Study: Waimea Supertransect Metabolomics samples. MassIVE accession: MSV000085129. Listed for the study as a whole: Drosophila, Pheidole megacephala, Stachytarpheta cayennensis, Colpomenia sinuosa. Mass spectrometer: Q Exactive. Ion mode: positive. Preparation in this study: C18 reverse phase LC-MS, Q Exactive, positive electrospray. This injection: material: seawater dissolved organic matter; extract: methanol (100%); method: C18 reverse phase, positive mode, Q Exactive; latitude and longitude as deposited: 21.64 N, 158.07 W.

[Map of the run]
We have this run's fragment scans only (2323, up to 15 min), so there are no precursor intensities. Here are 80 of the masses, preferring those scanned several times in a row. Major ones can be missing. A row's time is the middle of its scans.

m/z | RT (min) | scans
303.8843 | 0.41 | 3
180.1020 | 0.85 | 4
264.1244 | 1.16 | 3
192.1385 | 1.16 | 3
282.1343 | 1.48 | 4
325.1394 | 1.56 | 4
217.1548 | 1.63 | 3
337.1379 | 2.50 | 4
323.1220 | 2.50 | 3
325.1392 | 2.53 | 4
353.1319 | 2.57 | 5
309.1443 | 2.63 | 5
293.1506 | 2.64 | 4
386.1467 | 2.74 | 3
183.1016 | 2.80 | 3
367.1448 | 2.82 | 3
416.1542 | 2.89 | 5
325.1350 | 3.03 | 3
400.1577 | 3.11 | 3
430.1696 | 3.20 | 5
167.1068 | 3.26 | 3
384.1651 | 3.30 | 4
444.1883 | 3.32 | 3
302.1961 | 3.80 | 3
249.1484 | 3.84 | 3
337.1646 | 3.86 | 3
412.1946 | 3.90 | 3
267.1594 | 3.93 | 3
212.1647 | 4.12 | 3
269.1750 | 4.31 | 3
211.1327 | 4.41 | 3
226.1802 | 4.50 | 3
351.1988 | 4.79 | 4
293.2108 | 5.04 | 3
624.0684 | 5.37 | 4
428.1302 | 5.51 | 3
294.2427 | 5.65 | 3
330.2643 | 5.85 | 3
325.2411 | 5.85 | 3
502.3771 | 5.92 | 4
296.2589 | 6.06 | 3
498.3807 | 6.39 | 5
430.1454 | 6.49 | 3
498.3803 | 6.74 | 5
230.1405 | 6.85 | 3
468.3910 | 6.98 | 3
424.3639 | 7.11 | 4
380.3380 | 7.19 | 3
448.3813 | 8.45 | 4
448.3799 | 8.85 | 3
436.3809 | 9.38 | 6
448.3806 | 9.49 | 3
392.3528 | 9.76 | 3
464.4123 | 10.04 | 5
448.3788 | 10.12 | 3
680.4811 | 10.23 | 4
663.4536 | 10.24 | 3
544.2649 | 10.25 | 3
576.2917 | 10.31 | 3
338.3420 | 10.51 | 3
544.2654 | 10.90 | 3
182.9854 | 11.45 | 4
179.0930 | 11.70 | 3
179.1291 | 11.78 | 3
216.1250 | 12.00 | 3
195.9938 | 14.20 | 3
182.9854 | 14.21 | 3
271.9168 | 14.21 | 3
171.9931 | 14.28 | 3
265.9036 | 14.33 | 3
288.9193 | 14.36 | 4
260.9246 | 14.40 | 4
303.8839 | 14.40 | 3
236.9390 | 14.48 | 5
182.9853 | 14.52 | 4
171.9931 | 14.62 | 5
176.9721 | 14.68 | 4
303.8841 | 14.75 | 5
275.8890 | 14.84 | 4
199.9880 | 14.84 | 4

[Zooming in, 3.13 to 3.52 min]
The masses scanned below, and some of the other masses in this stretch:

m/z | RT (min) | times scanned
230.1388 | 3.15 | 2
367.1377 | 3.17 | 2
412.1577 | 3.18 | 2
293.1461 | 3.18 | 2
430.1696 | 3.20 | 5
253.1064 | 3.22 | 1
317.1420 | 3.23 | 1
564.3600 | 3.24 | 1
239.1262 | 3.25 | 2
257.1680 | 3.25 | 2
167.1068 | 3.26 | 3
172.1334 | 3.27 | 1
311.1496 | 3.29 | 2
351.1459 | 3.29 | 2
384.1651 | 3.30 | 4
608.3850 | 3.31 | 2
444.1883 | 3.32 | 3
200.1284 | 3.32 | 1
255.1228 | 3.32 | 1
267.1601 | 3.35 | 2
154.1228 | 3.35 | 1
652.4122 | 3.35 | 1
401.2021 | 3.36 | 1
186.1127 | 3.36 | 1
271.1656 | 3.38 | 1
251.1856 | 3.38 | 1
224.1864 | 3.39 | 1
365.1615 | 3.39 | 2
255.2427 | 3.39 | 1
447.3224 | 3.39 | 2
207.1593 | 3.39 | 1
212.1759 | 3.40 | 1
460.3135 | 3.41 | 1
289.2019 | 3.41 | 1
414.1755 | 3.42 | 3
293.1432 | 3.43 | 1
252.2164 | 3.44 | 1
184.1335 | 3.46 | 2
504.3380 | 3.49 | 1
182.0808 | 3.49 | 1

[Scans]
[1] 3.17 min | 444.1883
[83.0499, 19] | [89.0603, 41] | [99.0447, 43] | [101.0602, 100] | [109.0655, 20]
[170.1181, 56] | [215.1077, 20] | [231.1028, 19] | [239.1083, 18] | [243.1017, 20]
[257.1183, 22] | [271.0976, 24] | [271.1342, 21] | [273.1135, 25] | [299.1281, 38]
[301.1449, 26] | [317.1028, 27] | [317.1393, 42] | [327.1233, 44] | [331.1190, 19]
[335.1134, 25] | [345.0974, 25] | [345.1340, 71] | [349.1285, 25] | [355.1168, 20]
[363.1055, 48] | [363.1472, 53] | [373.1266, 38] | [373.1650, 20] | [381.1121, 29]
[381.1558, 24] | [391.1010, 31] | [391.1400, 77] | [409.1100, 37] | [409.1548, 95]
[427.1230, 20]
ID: The ion is C20H30NO10+. Estimated probability 0.99.
Assigned peaks: 83.0499: C5H7O+ | 89.0603: C4H9O2+ | 99.0447: C5H7O2+ | 101.0602: C5H9O2+ | 109.0655: C7H9O+ | 170.1181: C9H16NO2+ | 215.1077: C14H15O2+ | 231.1028: C14H15O3+ | 239.1083: C16H15O2+ | 243.1017: C15H15O3+ | 271.1342: C17H19O3+ | 299.1281: C18H19O4+ | 301.1449: C18H21O4+ | 317.1028: C17H17O6+ | 317.1393: C18H21O5+ | 327.1233: C19H19O5+ | 331.1190: C18H19O6+ | 335.1134: C17H19O7+ | 345.0974: C18H17O7+ | 345.1340: C19H21O6+ | 349.1285: C18H21O7+ | 381.1558: C19H25O8+ (loss of CH5NO2) | 391.1400: C20H23O8+ (loss of 2 H2O + NH3)

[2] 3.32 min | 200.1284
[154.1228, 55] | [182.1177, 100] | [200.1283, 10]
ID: Likely formula C10H17NO3 ([M+H]+, ion C10H18NO3+). Estimated probability 0.92.
Assigned peaks: 154.1228: C9H16NO+ (loss of CH2O2) | 182.1177: C10H16NO2+ (loss of H2O) | 200.1283: C10H18NO3+ (precursor)

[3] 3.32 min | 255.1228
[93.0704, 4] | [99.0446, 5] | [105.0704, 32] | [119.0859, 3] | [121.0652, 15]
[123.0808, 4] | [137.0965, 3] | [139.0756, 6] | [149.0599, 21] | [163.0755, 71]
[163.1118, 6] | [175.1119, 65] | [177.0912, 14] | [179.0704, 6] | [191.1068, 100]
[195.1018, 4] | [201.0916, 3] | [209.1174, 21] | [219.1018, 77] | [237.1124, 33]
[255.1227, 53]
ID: Likely formula C13H18O5 ([M+H]+, ion C13H19O5+). Estimated probability 0.80.
Assigned peaks: 93.0704: C7H9+ (loss of C6H10O5) | 99.0446: C5H7O2+ (loss of C8H12O3) | 105.0704: C8H9+ (loss of C5H10O5) | 121.0652: C8H9O+ (loss of C5H10O4) | 139.0756: C8H11O2+ (loss of C5H8O3) | 149.0599: C9H9O2+ (loss of C4H10O3) | 163.0755: C10H11O2+ (loss of C3H8O3) | 163.1118: C11H15O+ (loss of C2H4O4) | 175.1119: C12H15O+ (loss of CH4O4) | 177.0912: C11H13O2+ (loss of C2H6O3) | 179.0704: C10H11O3+ (loss of C3H8O2) | 191.1068: C12H15O2+ (loss of CH2O2 + H2O) | 209.1174: C12H17O3+ (loss of CH2O2) | 219.1018: C13H15O3+ (loss of 2 H2O) | 237.1124: C13H17O4+ (loss of H2O) | 255.1227: C13H19O5+ (precursor)

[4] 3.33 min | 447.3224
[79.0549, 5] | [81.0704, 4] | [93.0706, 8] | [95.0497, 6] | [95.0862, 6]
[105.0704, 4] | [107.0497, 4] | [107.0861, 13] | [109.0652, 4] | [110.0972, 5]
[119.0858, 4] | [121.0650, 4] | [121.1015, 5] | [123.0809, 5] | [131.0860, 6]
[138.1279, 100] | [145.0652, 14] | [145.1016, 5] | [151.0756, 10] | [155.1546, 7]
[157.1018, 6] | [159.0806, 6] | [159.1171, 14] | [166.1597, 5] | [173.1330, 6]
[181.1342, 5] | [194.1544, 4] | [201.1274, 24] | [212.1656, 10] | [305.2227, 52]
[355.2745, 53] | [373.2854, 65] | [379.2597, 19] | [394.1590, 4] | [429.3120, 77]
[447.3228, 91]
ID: The ion is C26H43N2O4+. Estimated probability 1.00.
Assigned peaks: 79.0549: C6H7+ | 81.0704: C6H9+ | 93.0706: C7H9+ | 95.0497: C6H7O+ | 95.0862: C7H11+ | 105.0704: C8H9+ | 107.0861: C8H11+ | 110.0972: C7H12N+ | 121.0650: C8H9O+ | 121.1015: C9H13+ | 123.0809: C8H11O+ | 131.0860: C10H11+ | 138.1279: C9H16N+ | 145.0652: C10H9O+ | 145.1016: C11H13+ | 151.0756: C9H11O2+ | 155.1546: C9H19N2+ | 157.1018: C12H13+ | 159.0806: C11H11O+ | 159.1171: C12H15+ | 166.1597: C11H20N+ | 173.1330: C13H17+ | 181.1342: C10H17N2O+ | 201.1274: C14H17O+ | 212.1656: C12H22NO2+ | 305.2227: C18H29N2O2+ (loss of C8H14O2) | 355.2745: C23H35N2O+ (loss of C3H8O3) | 373.2854: C23H37N2O2+ (loss of C3H6O2) | 379.2597: C21H35N2O4+ (loss of C5H8) | 429.3120: C26H41N2O3+ (loss of H2O) | 447.3228: C26H43N2O4+ (precursor)

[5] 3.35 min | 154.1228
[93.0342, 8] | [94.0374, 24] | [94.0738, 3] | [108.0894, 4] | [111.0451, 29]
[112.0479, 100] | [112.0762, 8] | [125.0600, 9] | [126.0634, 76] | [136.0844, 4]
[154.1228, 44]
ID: The ion is C9H16NO+. Possibly formed in the source. Some main peaks are unassigned, so the spectrum may be mixed.

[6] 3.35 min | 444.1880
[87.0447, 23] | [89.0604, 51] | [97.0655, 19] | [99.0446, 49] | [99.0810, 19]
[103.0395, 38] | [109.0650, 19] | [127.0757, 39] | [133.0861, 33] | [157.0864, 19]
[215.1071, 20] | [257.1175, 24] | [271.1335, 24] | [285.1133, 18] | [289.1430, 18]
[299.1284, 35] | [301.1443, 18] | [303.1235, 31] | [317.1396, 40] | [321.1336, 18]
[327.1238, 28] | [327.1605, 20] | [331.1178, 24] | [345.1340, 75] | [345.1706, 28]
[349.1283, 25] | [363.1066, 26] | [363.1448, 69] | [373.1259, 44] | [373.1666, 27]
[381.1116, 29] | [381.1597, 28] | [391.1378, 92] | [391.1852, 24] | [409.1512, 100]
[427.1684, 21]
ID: The ion is C20H30NO10+. Estimated probability 1.00.
Assigned peaks: 87.0447: C4H7O2+ | 89.0604: C4H9O2+ | 97.0655: C6H9O+ | 99.0446: C5H7O2+ | 99.0810: C6H11O+ | 103.0395: C4H7O3+ | 109.0650: C7H9O+ | 127.0757: C7H11O2+ | 133.0861: C6H13O3+ | 157.0864: C8H13O3+ | 215.1071: C14H15O2+ | 271.1335: C17H19O3+ | 285.1133: C17H17O4+ | 299.1284: C18H19O4+ | 301.1443: C18H21O4+ | 303.1235: C17H19O5+ | 317.1396: C18H21O5+ | 321.1336: C17H21O6+ (loss of C3H9NO4) | 327.1238: C19H19O5+ | 331.1178: C18H19O6+ | 345.1340: C19H21O6+ | 349.1283: C18H21O7+ | 363.1448: C19H23O7+ | 391.1852: C17H29NO9+• | 409.1512: C20H25O9+ (loss of H2O + NH3)

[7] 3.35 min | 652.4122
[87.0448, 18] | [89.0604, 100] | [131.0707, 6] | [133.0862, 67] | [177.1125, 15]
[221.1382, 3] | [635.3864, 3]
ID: Formula C28H58O15, ion [M+NH4]+. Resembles HO-PEG14-OH (C(COCCOCCOCCOCCO)OCCOCCOCCOCCOCCOCCOCCOCCOCCO) but not peak for peak; possibly an isomer.
Assigned peaks: 87.0448: C4H7O2+ | 89.0604: C4H9O2+ | 131.0707: C6H11O3+ | 133.0862: C6H13O3+ | 177.1125: C8H17O4+ | 635.3864: C28H59O15+ (loss of NH3)

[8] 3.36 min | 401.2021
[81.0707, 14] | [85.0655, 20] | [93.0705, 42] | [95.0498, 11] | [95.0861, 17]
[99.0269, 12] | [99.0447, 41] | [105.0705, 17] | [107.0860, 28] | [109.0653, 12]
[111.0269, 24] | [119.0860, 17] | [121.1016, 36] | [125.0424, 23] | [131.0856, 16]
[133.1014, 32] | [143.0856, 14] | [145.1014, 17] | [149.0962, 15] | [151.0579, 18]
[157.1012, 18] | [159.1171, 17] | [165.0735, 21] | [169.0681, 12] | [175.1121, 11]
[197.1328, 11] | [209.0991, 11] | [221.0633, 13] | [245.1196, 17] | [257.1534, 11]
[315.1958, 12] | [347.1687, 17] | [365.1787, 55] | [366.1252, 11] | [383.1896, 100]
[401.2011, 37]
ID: Likely formula C20H32O6S ([M+H]+, ion C20H33O6S+). Estimated probability 0.81.
Assigned peaks: 81.0707: C6H9+ | 85.0655: C5H9O+ | 93.0705: C7H9+ | 95.0498: C6H7O+ | 95.0861: C7H11+ | 99.0269: C5H7S+ | 99.0447: C5H7O2+ | 105.0705: C8H9+ | 107.0860: C8H11+ | 109.0653: C7H9O+ | 111.0269: C6H7S+ | 119.0860: C9H11+ | 121.1016: C9H13+ | 125.0424: C7H9S+ | 131.0856: C10H11+ | 133.1014: C10H13+ | 143.0856: C11H11+ | 145.1014: C11H13+ | 149.0962: C10H13O+ | 151.0579: C9H11S+ | 157.1012: C12H13+ | 159.1171: C12H15+ | 165.0735: C10H13S+ | 169.0681: C9H13OS+ | 175.1121: C12H15O+ | 197.1328: C15H17+ | 315.1958: C20H27O3+ | 347.1687: C20H27O3S+ (loss of 3 H2O) | 365.1787: C20H29O4S+ (loss of 2 H2O) | 383.1896: C20H31O5S+ (loss of H2O) | 401.2011: C20H33O6S+ (precursor)

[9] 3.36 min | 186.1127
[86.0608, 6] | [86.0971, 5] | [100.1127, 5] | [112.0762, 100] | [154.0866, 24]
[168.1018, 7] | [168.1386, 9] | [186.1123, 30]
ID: The ion is C9H16NO3+. Estimated probability 0.99.
Assigned peaks: 86.0608: C4H8NO+ (loss of C5H8O2) | 86.0971: C5H12N+ (loss of C4H4O3) | 100.1127: C6H14N+ (loss of C3H2O3) | 112.0762: C6H10NO+ (loss of C3H6O2) | 154.0866: C8H12NO2+ (loss of CH4O) | 168.1018: C9H14NO2+ (loss of H2O) | 186.1123: C9H16NO3+ (precursor)

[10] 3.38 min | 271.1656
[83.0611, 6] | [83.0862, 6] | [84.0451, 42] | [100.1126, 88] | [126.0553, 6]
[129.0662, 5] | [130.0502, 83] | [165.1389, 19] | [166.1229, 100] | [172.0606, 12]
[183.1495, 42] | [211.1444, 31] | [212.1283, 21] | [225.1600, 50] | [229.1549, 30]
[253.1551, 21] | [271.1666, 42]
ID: Likely formula C13H22N2O4 ([M+H]+, ion C13H23N2O4+). Estimated probability 0.92.
Assigned peaks: 83.0611: C4H7N2+ (loss of C9H16O4) | 83.0862: C6H11+ (loss of C7H12N2O4) | 84.0451: C4H6NO+ (loss of C9H17NO3) | 100.1126: C6H14N+ (loss of C7H9NO4) | 126.0553: C6H8NO2+ (loss of C7H15NO2) | 129.0662: C5H9N2O2+ (loss of C8H14O2) | 130.0502: C5H8NO3+ (loss of C8H15NO) | 165.1389: C10H17N2+ (loss of C3H6O4) | 166.1229: C10H16NO+ (loss of C3H7NO3) | 172.0606: C7H10NO4+ (loss of C6H13N) | 183.1495: C10H19N2O+ (loss of C3H4O3) | 211.1444: C11H19N2O2+ (loss of C2H4O2) | 212.1283: C11H18NO3+ (loss of C2H5NO) | 225.1600: C12H21N2O2+ (loss of CH2O2) | 229.1549: C11H21N2O3+ (loss of C2H2O) | 253.1551: C13H21N2O3+ (loss of H2O) | 271.1666: C13H23N2O4+ (precursor)
Candidates for C13H22N2O4 [M+H]+, with the chance of each: CC(=O)NC(CCC(=O)NC1CCCCC1)C(=O)O (in silico) 12% | something else 88%

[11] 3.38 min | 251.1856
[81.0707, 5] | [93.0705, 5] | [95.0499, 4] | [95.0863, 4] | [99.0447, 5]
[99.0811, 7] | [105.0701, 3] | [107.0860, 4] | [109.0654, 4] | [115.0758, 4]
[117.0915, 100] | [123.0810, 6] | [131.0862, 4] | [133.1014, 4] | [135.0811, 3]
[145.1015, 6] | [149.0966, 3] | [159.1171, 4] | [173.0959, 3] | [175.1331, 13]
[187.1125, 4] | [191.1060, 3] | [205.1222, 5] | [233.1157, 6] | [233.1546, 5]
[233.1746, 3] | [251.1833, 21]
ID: Likely formula C12H26O5 ([M+H]+, ion C12H27O5+). Estimated probability 0.97.
Assigned peaks: 81.0707: C6H9+ | 93.0705: C7H9+ | 99.0447: C5H7O2+ | 99.0811: C6H11O+ | 117.0915: C6H13O2+ (loss of C6H14O3) | 123.0810: C8H11O+ | 131.0862: C10H11+ | 133.1014: C10H13+ | 175.1331: C9H19O3+ (loss of C3H8O2)

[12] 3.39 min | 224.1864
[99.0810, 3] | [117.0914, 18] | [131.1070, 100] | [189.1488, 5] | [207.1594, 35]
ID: Likely formula C10H22O4 ([M+NH4]+, ion C10H26NO4+). Estimated probability 0.99.
Assigned peaks: 117.0914: C6H13O2+ | 131.1070: C7H15O2+ | 189.1488: C10H21O3+ (loss of H2O + NH3) | 207.1594: C10H23O4+ (loss of NH3)
Candidates for C10H22O4 [M+NH4]+, with the chance of each: COCC(C)OCC(C)OCC(C)O 8% | 3-[3-(3-methoxypropoxy)propoxy]propan-1-ol, COCCCOCCCOCCCO 7% | 1-[1-(2-methoxypropoxy)propan-2-yloxy]propan-2-ol, COC(C)COCC(C)OCC(C)O 7% | 1-[2-(2-methoxypropoxy)propoxy]propan-2-ol, COC(C)COC(C)COCC(C)O 3% | something else 75%

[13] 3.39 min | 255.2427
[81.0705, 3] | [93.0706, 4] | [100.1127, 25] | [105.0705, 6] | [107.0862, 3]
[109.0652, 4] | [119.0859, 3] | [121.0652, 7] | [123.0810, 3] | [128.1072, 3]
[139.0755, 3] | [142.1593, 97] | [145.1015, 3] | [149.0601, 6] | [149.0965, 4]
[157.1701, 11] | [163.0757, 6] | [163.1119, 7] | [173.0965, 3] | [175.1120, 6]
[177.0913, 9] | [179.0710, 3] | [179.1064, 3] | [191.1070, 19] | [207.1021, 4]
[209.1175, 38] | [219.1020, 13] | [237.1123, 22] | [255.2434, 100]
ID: By mass alone: 157.1701 C9H21N2+, 142.1593 C9H20N+, 100.1127 C6H14N+. Formula: undetermined. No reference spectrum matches.

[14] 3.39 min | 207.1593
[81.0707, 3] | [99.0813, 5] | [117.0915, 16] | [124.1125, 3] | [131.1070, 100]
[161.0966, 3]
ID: Appears at about the same time as scan 12, and the two masses fit one molecule, C10H22O4, as [M+NH4]+ there and [M+H]+ here. That would make the ion C10H23O4+.
Assigned peaks: 99.0813: C6H11O+ | 117.0915: C6H13O2+ (loss of C4H10O2) | 131.1070: C7H15O2+ (loss of C3H8O2)

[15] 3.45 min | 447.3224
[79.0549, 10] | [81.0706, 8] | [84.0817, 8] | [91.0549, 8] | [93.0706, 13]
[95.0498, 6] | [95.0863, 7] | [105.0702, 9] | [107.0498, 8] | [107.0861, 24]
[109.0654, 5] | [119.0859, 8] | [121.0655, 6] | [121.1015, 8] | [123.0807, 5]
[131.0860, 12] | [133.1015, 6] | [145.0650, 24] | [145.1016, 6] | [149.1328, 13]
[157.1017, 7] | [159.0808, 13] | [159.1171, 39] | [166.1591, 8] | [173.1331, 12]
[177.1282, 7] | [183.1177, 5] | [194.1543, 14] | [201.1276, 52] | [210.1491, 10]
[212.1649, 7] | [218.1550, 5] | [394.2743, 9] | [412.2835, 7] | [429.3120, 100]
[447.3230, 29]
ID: The ion is C26H43N2O4+. Estimated probability 0.99.
Assigned peaks: 79.0549: C6H7+ | 81.0706: C6H9+ | 84.0817: C5H10N+ | 91.0549: C7H7+ | 93.0706: C7H9+ | 95.0498: C6H7O+ | 95.0863: C7H11+ | 105.0702: C8H9+ | 107.0498: C7H7O+ | 107.0861: C8H11+ | 109.0654: C7H9O+ | 119.0859: C9H11+ | 121.0655: C8H9O+ | 121.1015: C9H13+ | 123.0807: C8H11O+ | 131.0860: C10H11+ | 133.1015: C10H13+ | 145.0650: C10H9O+ | 145.1016: C11H13+ | 149.1328: C11H17+ | 157.1017: C12H13+ | 159.0808: C11H11O+ | 159.1171: C12H15+ | 166.1591: C11H20N+ | 173.1331: C13H17+ | 177.1282: C12H17O+ | 183.1177: C14H15+ | 194.1543: C12H20NO+ | 201.1276: C14H17O+ | 210.1491: C12H20NO2+ | 212.1649: C12H22NO2+ | 218.1550: C14H20NO+ | 394.2743: C26H36NO2+ (loss of 2 H2O + NH3) | 429.3120: C26H41N2O3+ (loss of H2O) | 447.3230: C26H43N2O4+ (precursor)

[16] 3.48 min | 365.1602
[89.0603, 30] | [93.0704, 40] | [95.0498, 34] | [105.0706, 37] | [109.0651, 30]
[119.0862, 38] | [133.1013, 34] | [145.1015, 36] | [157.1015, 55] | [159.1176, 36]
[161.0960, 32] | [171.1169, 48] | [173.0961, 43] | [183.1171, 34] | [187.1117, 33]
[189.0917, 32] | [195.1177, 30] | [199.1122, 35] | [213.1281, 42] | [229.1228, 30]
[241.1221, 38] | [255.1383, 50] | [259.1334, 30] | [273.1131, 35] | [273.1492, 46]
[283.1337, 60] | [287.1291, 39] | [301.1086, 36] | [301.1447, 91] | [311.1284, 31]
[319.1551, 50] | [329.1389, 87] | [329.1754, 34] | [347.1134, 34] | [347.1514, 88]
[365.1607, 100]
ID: Likely formula C19H24O7 ([M+H]+, ion C19H25O7+). Estimated probability 0.86.
Assigned peaks: 89.0603: C4H9O2+ | 93.0704: C7H9+ | 95.0498: C6H7O+ | 105.0706: C8H9+ | 109.0651: C7H9O+ | 119.0862: C9H11+ | 133.1013: C10H13+ | 145.1015: C11H13+ | 157.1015: C12H13+ | 159.1176: C12H15+ | 161.0960: C11H13O+ | 171.1169: C13H15+ (loss of C6H10O7) | 173.0961: C12H13O+ (loss of C7H12O6) | 183.1171: C14H15+ (loss of C5H10O7) | 187.1117: C13H15O+ (loss of C6H10O6) | 189.0917: C12H13O2+ (loss of C7H12O5) | 195.1177: C15H15+ (loss of C4H10O7) | 199.1122: C14H15O+ (loss of C5H10O6) | 213.1281: C15H17O+ (loss of C4H8O6) | 229.1228: C15H17O2+ (loss of C4H8O5) | 255.1383: C17H19O2+ (loss of C2H6O5) | 259.1334: C16H19O3+ (loss of C3H6O4) | 273.1131: C16H17O4+ (loss of C3H8O3) | 273.1492: C17H21O3+ (loss of C2H4O4) | 283.1337: C18H19O3+ | 287.1291: C17H19O4+ (loss of C2H6O3) | 301.1086: C17H17O5+ | 301.1447: C18H21O4+ (loss of CH2O2 + H2O) | 311.1284: C19H19O4+ (loss of 3 H2O) | 319.1551: C18H23O5+ (loss of CH2O2) | 329.1389: C19H21O5+ (loss of 2 H2O) | 347.1514: C19H23O6+ (loss of H2O) | 365.1607: C19H25O7+ (precursor)

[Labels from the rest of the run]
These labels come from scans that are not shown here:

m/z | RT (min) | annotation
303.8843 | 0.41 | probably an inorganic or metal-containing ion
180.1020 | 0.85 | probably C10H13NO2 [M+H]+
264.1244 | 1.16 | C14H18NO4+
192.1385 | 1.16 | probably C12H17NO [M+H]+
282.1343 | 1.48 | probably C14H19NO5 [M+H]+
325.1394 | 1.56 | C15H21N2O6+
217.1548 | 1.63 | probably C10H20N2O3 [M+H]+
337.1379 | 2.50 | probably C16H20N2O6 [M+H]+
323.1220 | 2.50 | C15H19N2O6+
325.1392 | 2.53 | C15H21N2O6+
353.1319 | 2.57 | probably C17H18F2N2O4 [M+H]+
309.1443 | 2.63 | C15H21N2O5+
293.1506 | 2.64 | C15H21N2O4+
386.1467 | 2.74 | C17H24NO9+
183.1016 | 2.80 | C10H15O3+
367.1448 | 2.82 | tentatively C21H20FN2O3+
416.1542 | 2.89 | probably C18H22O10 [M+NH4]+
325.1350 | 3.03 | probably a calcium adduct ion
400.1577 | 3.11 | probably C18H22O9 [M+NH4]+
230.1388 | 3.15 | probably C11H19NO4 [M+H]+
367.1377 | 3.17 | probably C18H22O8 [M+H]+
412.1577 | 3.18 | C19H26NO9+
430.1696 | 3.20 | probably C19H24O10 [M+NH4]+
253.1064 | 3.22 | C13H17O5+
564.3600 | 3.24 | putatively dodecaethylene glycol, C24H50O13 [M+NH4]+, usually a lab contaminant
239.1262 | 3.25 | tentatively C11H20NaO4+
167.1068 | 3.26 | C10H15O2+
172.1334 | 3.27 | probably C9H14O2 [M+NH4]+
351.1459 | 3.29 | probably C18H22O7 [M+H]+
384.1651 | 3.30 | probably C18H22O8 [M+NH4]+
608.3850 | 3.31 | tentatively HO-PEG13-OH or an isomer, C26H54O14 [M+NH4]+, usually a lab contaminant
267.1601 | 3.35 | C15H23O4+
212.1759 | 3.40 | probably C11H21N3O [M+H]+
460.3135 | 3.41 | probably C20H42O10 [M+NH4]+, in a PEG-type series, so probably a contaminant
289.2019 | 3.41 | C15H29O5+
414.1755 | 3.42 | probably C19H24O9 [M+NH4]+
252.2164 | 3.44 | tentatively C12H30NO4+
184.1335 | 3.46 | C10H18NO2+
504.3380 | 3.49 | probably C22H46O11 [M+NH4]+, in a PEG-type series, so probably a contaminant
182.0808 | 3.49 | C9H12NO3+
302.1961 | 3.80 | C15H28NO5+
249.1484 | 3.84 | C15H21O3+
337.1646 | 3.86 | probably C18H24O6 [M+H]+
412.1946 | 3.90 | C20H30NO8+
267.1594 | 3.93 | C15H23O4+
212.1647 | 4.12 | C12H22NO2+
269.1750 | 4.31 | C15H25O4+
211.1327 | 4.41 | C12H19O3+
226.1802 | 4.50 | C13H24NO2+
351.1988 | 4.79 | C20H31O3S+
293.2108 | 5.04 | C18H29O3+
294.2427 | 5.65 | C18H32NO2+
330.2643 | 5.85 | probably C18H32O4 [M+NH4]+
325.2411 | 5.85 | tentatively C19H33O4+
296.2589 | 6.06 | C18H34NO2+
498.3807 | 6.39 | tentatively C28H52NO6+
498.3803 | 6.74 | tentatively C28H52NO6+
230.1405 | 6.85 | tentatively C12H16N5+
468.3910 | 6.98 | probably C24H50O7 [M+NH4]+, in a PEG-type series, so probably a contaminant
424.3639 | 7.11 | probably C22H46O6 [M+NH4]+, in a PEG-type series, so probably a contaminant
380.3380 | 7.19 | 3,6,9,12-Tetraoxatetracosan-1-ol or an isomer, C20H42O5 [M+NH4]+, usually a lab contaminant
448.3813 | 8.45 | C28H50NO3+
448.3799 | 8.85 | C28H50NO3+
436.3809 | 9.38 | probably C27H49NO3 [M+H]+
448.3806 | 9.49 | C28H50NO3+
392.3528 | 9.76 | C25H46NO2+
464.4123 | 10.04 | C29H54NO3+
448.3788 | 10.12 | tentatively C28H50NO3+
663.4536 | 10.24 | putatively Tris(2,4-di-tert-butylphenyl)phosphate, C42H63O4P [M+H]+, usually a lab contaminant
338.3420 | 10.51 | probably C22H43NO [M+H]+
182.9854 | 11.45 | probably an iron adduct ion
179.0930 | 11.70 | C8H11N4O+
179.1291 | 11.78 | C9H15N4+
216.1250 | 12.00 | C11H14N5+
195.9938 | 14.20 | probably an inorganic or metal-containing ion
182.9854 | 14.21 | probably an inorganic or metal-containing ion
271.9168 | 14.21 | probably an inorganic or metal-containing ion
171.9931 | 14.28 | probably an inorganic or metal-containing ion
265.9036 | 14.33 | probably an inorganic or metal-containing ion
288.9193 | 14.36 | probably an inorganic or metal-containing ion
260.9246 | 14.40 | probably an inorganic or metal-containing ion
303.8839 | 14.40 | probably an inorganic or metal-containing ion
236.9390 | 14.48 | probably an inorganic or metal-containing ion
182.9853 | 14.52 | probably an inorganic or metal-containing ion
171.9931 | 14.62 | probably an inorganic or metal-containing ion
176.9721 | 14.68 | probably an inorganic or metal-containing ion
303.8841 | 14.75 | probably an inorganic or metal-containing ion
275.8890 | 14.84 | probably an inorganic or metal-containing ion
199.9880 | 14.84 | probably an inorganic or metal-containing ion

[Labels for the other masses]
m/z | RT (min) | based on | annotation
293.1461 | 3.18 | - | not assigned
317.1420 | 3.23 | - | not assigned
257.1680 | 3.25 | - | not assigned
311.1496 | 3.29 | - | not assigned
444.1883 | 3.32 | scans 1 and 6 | C20H30NO10+
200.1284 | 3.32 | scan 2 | probably C10H17NO3 [M+H]+
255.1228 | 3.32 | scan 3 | probably C13H18O5 [M+H]+
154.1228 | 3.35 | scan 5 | probably C9H16NO+ (the spectrum may be mixed)
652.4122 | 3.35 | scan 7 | tentatively HO-PEG14-OH or an isomer, C28H58O15 [M+NH4]+, usually a lab contaminant
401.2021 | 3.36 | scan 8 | probably C20H32O6S [M+H]+
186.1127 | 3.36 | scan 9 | C9H16NO3+
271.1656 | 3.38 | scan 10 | probably C13H22N2O4 [M+H]+
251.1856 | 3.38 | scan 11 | probably C12H26O5 [M+H]+
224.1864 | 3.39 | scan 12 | probably C10H22O4 [M+NH4]+
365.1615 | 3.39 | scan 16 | probably C19H24O7 [M+H]+
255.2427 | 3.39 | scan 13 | not assigned
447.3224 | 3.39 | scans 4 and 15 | C26H43N2O4+
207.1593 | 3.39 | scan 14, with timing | probably [M+H]+ of the molecule that gives 224.1864 (C10H22O4)
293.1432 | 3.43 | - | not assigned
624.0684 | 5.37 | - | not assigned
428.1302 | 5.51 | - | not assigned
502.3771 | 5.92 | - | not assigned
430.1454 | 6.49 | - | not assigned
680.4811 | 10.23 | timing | probably [M+NH4]+ of the molecule that gives 663.4536 (putatively Tris(2,4-di-tert-butylphenyl)phosphate), usually a lab contaminant
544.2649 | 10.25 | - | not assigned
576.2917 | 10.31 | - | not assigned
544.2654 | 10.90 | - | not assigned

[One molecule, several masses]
- At 3.39 min, 2 masses probably come from one molecule, C10H22O4: 224.1864 [M+NH4]+ and 207.1593 [M+H]+.
- At 10.24 min, 2 masses probably come from one molecule, putatively Tris(2,4-di-tert-butylphenyl)phosphate (C42H63O4P), usually a lab contaminant: 663.4536 [M+H]+ and 680.4811 [M+NH4]+.